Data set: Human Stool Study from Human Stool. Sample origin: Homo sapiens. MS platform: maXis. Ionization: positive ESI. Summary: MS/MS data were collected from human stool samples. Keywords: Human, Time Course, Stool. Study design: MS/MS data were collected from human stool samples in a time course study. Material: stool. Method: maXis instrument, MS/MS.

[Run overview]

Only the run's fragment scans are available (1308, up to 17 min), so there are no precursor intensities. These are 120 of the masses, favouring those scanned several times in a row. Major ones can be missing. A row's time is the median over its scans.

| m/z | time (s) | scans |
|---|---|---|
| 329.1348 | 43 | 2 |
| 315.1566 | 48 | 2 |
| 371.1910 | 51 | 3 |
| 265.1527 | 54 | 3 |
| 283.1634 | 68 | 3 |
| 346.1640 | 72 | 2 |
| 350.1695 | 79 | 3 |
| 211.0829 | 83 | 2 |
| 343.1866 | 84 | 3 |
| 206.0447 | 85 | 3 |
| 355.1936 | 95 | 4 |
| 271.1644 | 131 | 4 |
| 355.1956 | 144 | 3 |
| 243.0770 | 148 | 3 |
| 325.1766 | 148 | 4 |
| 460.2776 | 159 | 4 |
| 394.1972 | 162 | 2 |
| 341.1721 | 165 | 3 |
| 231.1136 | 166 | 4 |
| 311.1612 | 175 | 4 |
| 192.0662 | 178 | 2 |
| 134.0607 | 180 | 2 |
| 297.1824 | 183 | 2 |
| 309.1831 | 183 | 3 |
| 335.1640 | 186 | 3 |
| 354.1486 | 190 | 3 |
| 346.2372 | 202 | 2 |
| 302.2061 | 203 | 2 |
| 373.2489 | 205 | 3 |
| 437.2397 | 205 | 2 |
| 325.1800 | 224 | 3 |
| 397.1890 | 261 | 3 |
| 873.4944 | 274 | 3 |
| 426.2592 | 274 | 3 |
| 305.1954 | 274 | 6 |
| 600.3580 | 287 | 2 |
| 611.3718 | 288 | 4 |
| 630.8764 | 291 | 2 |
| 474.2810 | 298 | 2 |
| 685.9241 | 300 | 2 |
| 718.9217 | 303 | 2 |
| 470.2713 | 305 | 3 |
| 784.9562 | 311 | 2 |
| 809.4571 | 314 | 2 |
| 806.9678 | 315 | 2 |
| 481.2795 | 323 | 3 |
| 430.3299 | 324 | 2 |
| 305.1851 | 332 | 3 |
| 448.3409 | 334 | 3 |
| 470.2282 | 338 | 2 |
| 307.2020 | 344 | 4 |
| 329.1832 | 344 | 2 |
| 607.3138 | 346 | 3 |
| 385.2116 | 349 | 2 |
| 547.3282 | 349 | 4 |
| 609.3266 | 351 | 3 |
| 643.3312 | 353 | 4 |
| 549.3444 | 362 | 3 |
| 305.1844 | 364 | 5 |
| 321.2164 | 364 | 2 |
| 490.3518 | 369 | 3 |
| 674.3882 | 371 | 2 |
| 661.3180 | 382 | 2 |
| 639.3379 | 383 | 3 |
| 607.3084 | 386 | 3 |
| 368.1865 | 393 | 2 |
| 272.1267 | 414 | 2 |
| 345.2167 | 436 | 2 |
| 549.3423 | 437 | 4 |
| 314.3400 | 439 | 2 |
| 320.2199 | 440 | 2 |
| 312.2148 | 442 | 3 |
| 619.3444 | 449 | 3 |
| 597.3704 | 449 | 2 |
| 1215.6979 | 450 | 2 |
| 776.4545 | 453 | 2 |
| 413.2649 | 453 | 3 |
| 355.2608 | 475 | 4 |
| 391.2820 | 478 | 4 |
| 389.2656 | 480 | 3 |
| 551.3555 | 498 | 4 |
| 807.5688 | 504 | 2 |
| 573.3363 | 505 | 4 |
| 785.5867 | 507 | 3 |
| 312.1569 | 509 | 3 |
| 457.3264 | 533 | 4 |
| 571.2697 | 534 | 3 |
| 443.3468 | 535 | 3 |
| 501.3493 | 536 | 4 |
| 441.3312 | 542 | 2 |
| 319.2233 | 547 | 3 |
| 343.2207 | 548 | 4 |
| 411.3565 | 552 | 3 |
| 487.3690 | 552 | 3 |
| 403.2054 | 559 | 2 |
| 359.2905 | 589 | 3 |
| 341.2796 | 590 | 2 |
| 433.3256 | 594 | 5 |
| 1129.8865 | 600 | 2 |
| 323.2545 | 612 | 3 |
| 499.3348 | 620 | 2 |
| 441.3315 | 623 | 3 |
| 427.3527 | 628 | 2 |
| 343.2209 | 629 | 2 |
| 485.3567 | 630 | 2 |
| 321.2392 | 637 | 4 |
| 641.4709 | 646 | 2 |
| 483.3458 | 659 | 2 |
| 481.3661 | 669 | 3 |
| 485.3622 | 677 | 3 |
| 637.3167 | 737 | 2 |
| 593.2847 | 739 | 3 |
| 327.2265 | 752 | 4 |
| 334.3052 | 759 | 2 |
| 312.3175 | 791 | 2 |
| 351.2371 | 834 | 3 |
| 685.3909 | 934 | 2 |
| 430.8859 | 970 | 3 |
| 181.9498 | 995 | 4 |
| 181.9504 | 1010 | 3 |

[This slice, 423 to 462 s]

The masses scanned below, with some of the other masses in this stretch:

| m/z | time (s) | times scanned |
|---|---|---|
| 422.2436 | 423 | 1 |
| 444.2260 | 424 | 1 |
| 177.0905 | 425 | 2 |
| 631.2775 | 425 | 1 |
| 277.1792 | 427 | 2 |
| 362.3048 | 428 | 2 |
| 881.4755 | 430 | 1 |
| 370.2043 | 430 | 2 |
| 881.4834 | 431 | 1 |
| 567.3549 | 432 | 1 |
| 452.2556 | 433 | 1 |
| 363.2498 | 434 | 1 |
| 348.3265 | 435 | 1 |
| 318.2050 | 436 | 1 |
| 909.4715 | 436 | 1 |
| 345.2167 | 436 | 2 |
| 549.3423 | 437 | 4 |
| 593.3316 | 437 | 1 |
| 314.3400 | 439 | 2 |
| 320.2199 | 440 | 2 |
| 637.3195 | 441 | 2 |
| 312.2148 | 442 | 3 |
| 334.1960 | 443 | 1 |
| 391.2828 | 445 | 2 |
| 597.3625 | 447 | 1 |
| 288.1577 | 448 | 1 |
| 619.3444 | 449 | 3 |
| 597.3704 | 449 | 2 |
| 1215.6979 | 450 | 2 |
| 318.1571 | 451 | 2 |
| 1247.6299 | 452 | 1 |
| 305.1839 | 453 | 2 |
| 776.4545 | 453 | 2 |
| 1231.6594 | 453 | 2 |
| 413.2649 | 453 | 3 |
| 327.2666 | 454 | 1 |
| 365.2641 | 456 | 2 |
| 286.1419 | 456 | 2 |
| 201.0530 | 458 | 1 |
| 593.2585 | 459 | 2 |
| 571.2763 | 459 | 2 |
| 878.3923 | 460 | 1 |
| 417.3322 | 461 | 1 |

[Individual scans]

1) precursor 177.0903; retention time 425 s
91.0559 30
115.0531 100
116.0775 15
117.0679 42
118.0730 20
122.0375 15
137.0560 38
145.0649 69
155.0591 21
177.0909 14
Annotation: Losses from the precursor: CH4O to 145.0649. Ion formula probably C11H13O2+. A better scan would help confirm this.

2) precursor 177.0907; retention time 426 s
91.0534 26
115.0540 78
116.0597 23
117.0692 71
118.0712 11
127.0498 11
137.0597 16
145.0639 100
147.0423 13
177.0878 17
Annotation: Ion formula C11H13O2+; adduct and structure open.
Candidates for C11H12O2 [M+H]+, with the chance of each: 4-buta-1,3-dienyl-2-methoxyphenol, C=CC=Cc1ccc(O)c(OC)c1: 0.11; not listed: 0.89

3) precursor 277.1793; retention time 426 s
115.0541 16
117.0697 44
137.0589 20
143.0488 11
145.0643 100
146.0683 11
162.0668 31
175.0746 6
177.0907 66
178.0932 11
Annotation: 6-Gingerol, C17H26O4, [M+H-H2O]+, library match (level 2). SMILES CCCCCC(O)CC(=O)CCc1ccc(O)c(OC)c1 No standard was run, so an isomer is possible.

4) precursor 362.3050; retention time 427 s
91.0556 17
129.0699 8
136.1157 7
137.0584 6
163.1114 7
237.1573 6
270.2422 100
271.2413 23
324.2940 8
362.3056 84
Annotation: Losses from the precursor: C3H9NO2 to 271.2413. Ion formula C23H40NO2+; adduct and structure open. A better scan would help confirm this.

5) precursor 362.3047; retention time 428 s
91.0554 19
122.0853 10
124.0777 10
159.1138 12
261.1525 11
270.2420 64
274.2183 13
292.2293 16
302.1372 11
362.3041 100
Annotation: Ion formula C23H40NO2+; adduct and structure open. A better scan would help confirm this.

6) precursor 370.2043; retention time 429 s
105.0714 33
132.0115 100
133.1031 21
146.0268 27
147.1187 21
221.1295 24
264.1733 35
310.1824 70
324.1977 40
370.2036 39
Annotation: Losses from the precursor: CH2O2 to 324.1977, C2H4O2 to 310.1824. Ion formula probably C19H32NO4S+. A better scan would help confirm this.

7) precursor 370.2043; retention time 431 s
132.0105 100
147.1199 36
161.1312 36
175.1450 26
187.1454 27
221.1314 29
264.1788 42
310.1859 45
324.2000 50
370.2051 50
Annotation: Losses from the precursor: CH2O2 to 324.2000. Ion formula probably C19H32NO4S+. A better scan would help confirm this.

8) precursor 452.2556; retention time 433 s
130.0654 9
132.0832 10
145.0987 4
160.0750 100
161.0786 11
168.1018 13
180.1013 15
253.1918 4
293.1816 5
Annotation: Ion formula probably C26H34N3O4+.

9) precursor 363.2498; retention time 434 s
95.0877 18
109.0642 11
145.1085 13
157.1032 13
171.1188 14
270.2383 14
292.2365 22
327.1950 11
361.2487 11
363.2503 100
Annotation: Ion formula probably C22H35O4+.

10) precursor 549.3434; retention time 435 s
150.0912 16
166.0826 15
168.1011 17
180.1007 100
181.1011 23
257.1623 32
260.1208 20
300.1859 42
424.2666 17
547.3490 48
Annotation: Low-mass fragments fit 150.0912 C9H12NO+. Formula: undetermined. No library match.

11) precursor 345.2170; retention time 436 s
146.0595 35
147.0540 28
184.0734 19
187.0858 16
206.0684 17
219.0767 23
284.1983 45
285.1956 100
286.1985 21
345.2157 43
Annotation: Losses from the precursor: C2H4O2 to 285.1956. C20H29N2O3+; most likely C20H28N2O3 as [M+H]+. No structure assigned.

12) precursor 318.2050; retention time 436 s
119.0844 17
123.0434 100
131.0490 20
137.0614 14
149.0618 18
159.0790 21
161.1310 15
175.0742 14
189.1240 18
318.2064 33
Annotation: Ion formula probably C19H28NO3+.

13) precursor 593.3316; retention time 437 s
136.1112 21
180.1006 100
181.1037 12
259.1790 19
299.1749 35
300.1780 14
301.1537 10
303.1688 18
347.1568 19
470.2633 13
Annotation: Tentatively Urobilinogen, CCC1=C(C)C(Cc2[nH]c(Cc3[nH]c(CC4NC(=O)C(C)=C4CC)c(C)c3CCC(=O)O)c(CCC(=O)O)c2C)NC1=O (C33H44N4O6, [M+H]+).
Candidates for C33H44N4O6 [M+H]+, with the chance of each: Urobilinogen, CCC1=C(C)C(Cc2[nH]c(Cc3[nH]c(CC4NC(=O)C(C)=C4CC)c(C)c3CCC(=O)O)c(CCC(=O)O)c2C)NC1=O: 0.56; CCC1=C(C)C(Cc2[nH]c(Cc3[nH]c(CC4NC(=O)C(CC)=C4C)c(C)c3CCC(=O)O)c(CCC(=O)O)c2C)NC1=O: 0.05; not listed: 0.39

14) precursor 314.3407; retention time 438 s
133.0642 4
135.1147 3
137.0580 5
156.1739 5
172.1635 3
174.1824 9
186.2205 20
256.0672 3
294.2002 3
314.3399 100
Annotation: Ion formula probably C20H44NO+.

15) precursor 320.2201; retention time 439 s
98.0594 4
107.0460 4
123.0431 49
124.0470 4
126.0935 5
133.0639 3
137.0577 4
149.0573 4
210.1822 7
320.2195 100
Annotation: Ion formula C19H30NO3+; adduct and structure open.

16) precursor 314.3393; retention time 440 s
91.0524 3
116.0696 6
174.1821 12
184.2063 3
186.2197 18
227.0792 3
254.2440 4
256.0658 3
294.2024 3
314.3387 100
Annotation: Ion formula probably C20H44NO+.

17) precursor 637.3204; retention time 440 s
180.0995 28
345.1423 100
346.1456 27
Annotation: Ion formula probably C34H45N4O8+.

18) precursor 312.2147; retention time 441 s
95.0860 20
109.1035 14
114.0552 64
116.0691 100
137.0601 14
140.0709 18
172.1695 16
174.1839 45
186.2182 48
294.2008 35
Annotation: C17H30NO4+; most likely C17H29NO4 as [M+H]+. No structure assigned.

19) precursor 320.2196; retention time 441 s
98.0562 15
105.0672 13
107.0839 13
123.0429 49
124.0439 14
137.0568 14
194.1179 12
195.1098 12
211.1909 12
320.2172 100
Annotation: Ion formula probably C19H30NO3+.

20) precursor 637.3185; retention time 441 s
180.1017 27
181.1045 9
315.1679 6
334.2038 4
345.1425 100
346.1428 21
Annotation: Ion formula probably C34H45N4O8+.

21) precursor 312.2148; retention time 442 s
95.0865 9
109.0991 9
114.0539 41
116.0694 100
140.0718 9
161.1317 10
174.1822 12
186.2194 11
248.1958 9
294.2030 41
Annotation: C17H30NO4+; most likely C17H29NO4 as [M+H]+. No structure assigned. Likely class: Carboxylic acids and derivatives.

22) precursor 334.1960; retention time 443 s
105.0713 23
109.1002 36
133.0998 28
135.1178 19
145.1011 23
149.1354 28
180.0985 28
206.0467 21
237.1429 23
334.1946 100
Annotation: Elutes with scan 18, and together they fit one molecule, C17H29NO4, as [M+H]+ there and [M+Na]+ here. The ion is then C17H29NNaO4+.

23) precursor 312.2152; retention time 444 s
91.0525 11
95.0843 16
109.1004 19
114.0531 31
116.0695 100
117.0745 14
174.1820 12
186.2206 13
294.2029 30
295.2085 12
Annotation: C17H30NO4+; most likely C17H29NO4 as [M+H]+. No structure assigned.

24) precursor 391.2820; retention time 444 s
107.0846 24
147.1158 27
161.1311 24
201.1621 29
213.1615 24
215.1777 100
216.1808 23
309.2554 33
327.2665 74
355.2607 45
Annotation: [M+H]+, C24H38O4, C12CC(=O)C3(C)C(C(C)CCC(=O)O)CCC3C1CCC1CC(O)CCC12C, 12-Ketolithocholic acid [level 2]

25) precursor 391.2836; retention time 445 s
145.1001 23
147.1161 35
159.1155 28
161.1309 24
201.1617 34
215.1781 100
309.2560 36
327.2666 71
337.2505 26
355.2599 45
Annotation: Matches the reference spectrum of 12-Ketolithocholic acid. Formula C24H38O4, ion [M+H]+, structure CC(CCC(=O)O)C1CCC2C3CCC4CC(O)CCC4(C)C3CC(=O)C12C.

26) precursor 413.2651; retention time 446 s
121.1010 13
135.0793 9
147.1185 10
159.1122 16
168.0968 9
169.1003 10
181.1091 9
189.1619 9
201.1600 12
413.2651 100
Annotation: Ion formula probably C24H38NaO4+.

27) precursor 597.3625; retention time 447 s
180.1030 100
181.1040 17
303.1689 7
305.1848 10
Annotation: Ion formula C33H49N4O6+; adduct and structure open.

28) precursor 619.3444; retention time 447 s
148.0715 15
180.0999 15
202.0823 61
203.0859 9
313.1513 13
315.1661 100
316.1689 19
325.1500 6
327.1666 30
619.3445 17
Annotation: Likely Stercobilinogen, CCC1C(=O)NC(Cc2[nH]c(Cc3[nH]c(CC4NC(=O)C(C)C4CC)c(C)c3CCC(=O)O)c(CCC(=O)O)c2C)C1C (C33H48N4O6, [M+Na]+).
Candidates for C33H48N4O6 [M+Na]+, with the chance of each: Stercobilinogen, CCC1C(=O)NC(Cc2[nH]c(Cc3[nH]c(CC4NC(=O)C(C)C4CC)c(C)c3CCC(=O)O)c(CCC(=O)O)c2C)C1C: 0.75; not listed: 0.25

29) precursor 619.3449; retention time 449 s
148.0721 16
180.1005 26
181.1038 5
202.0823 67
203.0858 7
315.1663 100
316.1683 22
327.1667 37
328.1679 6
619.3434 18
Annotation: Likely Stercobilinogen, CCC1C(=O)NC(Cc2[nH]c(Cc3[nH]c(CC4NC(=O)C(C)C4CC)c(C)c3CCC(=O)O)c(CCC(=O)O)c2C)C1C (C33H48N4O6, [M+Na]+).
Candidates for C33H48N4O6 [M+Na]+, with the chance of each: Stercobilinogen, CCC1C(=O)NC(Cc2[nH]c(Cc3[nH]c(CC4NC(=O)C(C)C4CC)c(C)c3CCC(=O)O)c(CCC(=O)O)c2C)C1C: 0.75; not listed: 0.25

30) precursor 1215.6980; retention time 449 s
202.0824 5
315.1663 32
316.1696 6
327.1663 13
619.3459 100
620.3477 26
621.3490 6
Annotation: Appears at about the same time as scan 28, and together they fit one molecule, C33H48N4O6, as [M+Na]+ there and [2M+Na]+ here. That would make the ion C66H96N8NaO12+.

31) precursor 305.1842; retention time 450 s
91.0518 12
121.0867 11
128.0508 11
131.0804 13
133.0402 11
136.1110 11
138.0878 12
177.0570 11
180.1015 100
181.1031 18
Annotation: Ion formula probably C17H25N2O3+.

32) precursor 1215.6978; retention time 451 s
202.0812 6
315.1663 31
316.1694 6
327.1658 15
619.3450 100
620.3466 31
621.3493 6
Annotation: Appears at about the same time as scan 28, and together they fit one molecule, C33H48N4O6, as [M+Na]+ there and [2M+Na]+ here. So this ion is probably C66H96N8NaO12+.

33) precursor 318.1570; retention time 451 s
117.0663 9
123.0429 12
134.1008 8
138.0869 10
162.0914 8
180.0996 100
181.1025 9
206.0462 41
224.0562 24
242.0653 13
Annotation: Formula: undetermined. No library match.

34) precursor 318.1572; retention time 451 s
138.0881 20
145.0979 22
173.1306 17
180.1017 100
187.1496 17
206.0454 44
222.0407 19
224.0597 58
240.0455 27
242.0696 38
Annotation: Formula: undetermined. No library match.

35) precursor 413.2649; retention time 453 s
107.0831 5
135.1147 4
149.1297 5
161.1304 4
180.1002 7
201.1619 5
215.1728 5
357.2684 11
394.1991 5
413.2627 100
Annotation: Ion formula probably C24H38NaO4+. A better scan would help confirm this.
Candidates for C24H38O4 [M+Na]+, with the chance of each: Apocholic acid, CC(CCC(=O)O)C1CCC2=C3CCC4CC(O)CCC4(C)C3CC(O)C21C: 0.21; not listed: 0.79

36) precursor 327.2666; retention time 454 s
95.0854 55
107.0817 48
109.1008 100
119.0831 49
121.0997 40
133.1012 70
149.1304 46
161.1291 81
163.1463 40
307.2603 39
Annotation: Losses from the precursor: HF to 307.2603. Low-mass fragments fit 133.1012 C10H13+, 109.1008 C8H13+, 95.0854 C7H11+. Formula: undetermined. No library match.

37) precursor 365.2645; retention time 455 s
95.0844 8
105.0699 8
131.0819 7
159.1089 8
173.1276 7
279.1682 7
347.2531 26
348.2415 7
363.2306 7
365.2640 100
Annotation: Losses from the precursor: H2O to 347.2531. Ion formula probably C22H37O4+. A better scan would help confirm this.

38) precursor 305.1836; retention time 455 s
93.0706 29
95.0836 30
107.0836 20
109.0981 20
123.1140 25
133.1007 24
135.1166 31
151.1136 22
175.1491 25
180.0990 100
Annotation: Low-mass fragments fit 135.1166 C10H15+, 133.1007 C10H13+. Formula: undetermined. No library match.

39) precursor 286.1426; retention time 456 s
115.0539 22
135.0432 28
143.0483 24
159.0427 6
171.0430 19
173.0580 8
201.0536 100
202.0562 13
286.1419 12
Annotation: [M+H]+ of Piperine (C17H19NO3); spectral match. O=C(C=CC=Cc1ccc2c(c1)OCO2)N1CCCCC1

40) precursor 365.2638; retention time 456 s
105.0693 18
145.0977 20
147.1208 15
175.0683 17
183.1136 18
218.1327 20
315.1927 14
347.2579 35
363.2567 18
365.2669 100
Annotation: Ion formula probably C22H37O4+. A better scan would help confirm this. Much of the strong signal is not assigned to this ion.

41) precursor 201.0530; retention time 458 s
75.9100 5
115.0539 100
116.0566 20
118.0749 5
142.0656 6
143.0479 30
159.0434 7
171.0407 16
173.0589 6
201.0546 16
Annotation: Losses from the precursor: C3H2O3 to 115.0539. Ion formula probably C12H9O3+. A better scan would help confirm this.
Candidates for C12H10O4 [M+H-H2O]+, with the chance of each: Piperic Acid, O=C(O)C=CC=Cc1ccc2c(c1)OCO2: 0.26; not listed: 0.74

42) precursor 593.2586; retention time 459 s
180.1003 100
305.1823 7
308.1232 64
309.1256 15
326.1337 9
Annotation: Appears at about the same time as scan 39, and together they fit one molecule, C17H19NO3, as [M+H]+ there and [2M+Na]+ here. The ion is then C34H38N2NaO6+.

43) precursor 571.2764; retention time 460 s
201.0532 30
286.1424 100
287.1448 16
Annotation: Appears at about the same time as scan 39, and the two masses fit one molecule, C17H19NO3, as [M+H]+ there and [2M+H]+ here. The ion is then C34H39N2O6+.

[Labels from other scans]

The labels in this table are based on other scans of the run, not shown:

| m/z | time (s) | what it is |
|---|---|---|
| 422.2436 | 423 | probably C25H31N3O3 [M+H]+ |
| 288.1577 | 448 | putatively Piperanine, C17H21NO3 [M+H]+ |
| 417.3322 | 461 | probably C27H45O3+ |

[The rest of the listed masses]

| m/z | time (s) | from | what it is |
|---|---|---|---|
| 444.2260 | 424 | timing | probably [M+Na]+ of the molecule that gives 422.2436 (C25H31N3O3) |
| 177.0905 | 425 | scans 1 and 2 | tentatively C11H13O2+ |
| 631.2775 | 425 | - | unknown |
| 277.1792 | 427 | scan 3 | putatively 6-Gingerol, C17H26O4 [M+H-H2O]+ |
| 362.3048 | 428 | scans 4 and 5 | probably C23H40NO2+ |
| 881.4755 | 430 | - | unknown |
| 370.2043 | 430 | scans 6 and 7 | tentatively C19H32NO4S+ |
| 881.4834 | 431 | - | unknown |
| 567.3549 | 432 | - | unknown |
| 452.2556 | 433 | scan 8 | tentatively C26H34N3O4+ |
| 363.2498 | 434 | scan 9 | tentatively C22H35O4+ |
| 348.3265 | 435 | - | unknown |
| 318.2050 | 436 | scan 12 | tentatively C19H28NO3+ |
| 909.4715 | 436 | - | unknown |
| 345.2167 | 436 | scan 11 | probably C20H28N2O3 [M+H]+ |
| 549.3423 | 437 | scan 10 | unknown |
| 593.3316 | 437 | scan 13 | tentatively Urobilinogen, C33H44N4O6 [M+H]+ |
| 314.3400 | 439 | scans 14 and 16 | tentatively C20H44NO+ |
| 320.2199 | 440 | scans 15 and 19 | C19H30NO3+ |
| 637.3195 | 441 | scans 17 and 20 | tentatively C34H45N4O8+ |
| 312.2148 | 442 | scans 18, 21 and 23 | probably C17H29NO4 [M+H]+ |
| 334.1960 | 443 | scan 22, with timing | probably [M+Na]+ of the molecule that gives 312.2148 (C17H29NO4) |
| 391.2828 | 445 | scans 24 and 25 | putatively 12-Ketolithocholic acid, C24H38O4 [M+H]+ |
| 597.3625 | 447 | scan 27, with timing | probably [M+H]+ of the molecule that gives 619.3444 (likely Stercobilinogen) |
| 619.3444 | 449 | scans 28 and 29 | likely Stercobilinogen, C33H48N4O6 [M+Na]+ |
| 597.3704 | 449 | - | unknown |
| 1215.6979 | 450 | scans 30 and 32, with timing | probably [2M+Na]+ of the molecule that gives 619.3444 (likely Stercobilinogen) |
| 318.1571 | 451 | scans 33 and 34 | unknown |
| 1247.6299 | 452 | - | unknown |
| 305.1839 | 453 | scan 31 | tentatively C17H25N2O3+ |
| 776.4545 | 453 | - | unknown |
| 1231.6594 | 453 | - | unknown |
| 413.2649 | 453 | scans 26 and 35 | tentatively C24H38NaO4+ |
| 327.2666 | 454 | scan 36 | unknown |
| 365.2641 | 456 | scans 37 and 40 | tentatively C22H37O4+ |
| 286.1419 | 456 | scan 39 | putatively Piperine, C17H19NO3 [M+H]+ |
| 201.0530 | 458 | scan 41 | tentatively C12H9O3+ |
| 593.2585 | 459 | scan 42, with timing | probably [2M+Na]+ of the molecule that gives 286.1419 (putatively Piperine) |
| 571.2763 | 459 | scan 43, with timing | probably [2M+H]+ of the molecule that gives 286.1419 (putatively Piperine) |
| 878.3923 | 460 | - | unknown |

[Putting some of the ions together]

- At 423 s, 2 masses probably come from one molecule, C25H31N3O3: 422.2436 [M+H]+ and 444.2260 [M+Na]+.
- At 442 s, 2 masses probably come from one molecule, C17H29NO4: 312.2148 [M+H]+ and 334.1960 [M+Na]+.
- At 449 s, 3 masses probably come from one molecule, likely Stercobilinogen (C33H48N4O6): 619.3444 [M+Na]+, 597.3625 [M+H]+ and 1215.6979 [2M+Na]+.
- At 456 s, 3 masses probably come from one molecule, putatively Piperine (C17H19NO3): 286.1419 [M+H]+, 571.2763 [2M+H]+ and 593.2585 [2M+Na]+.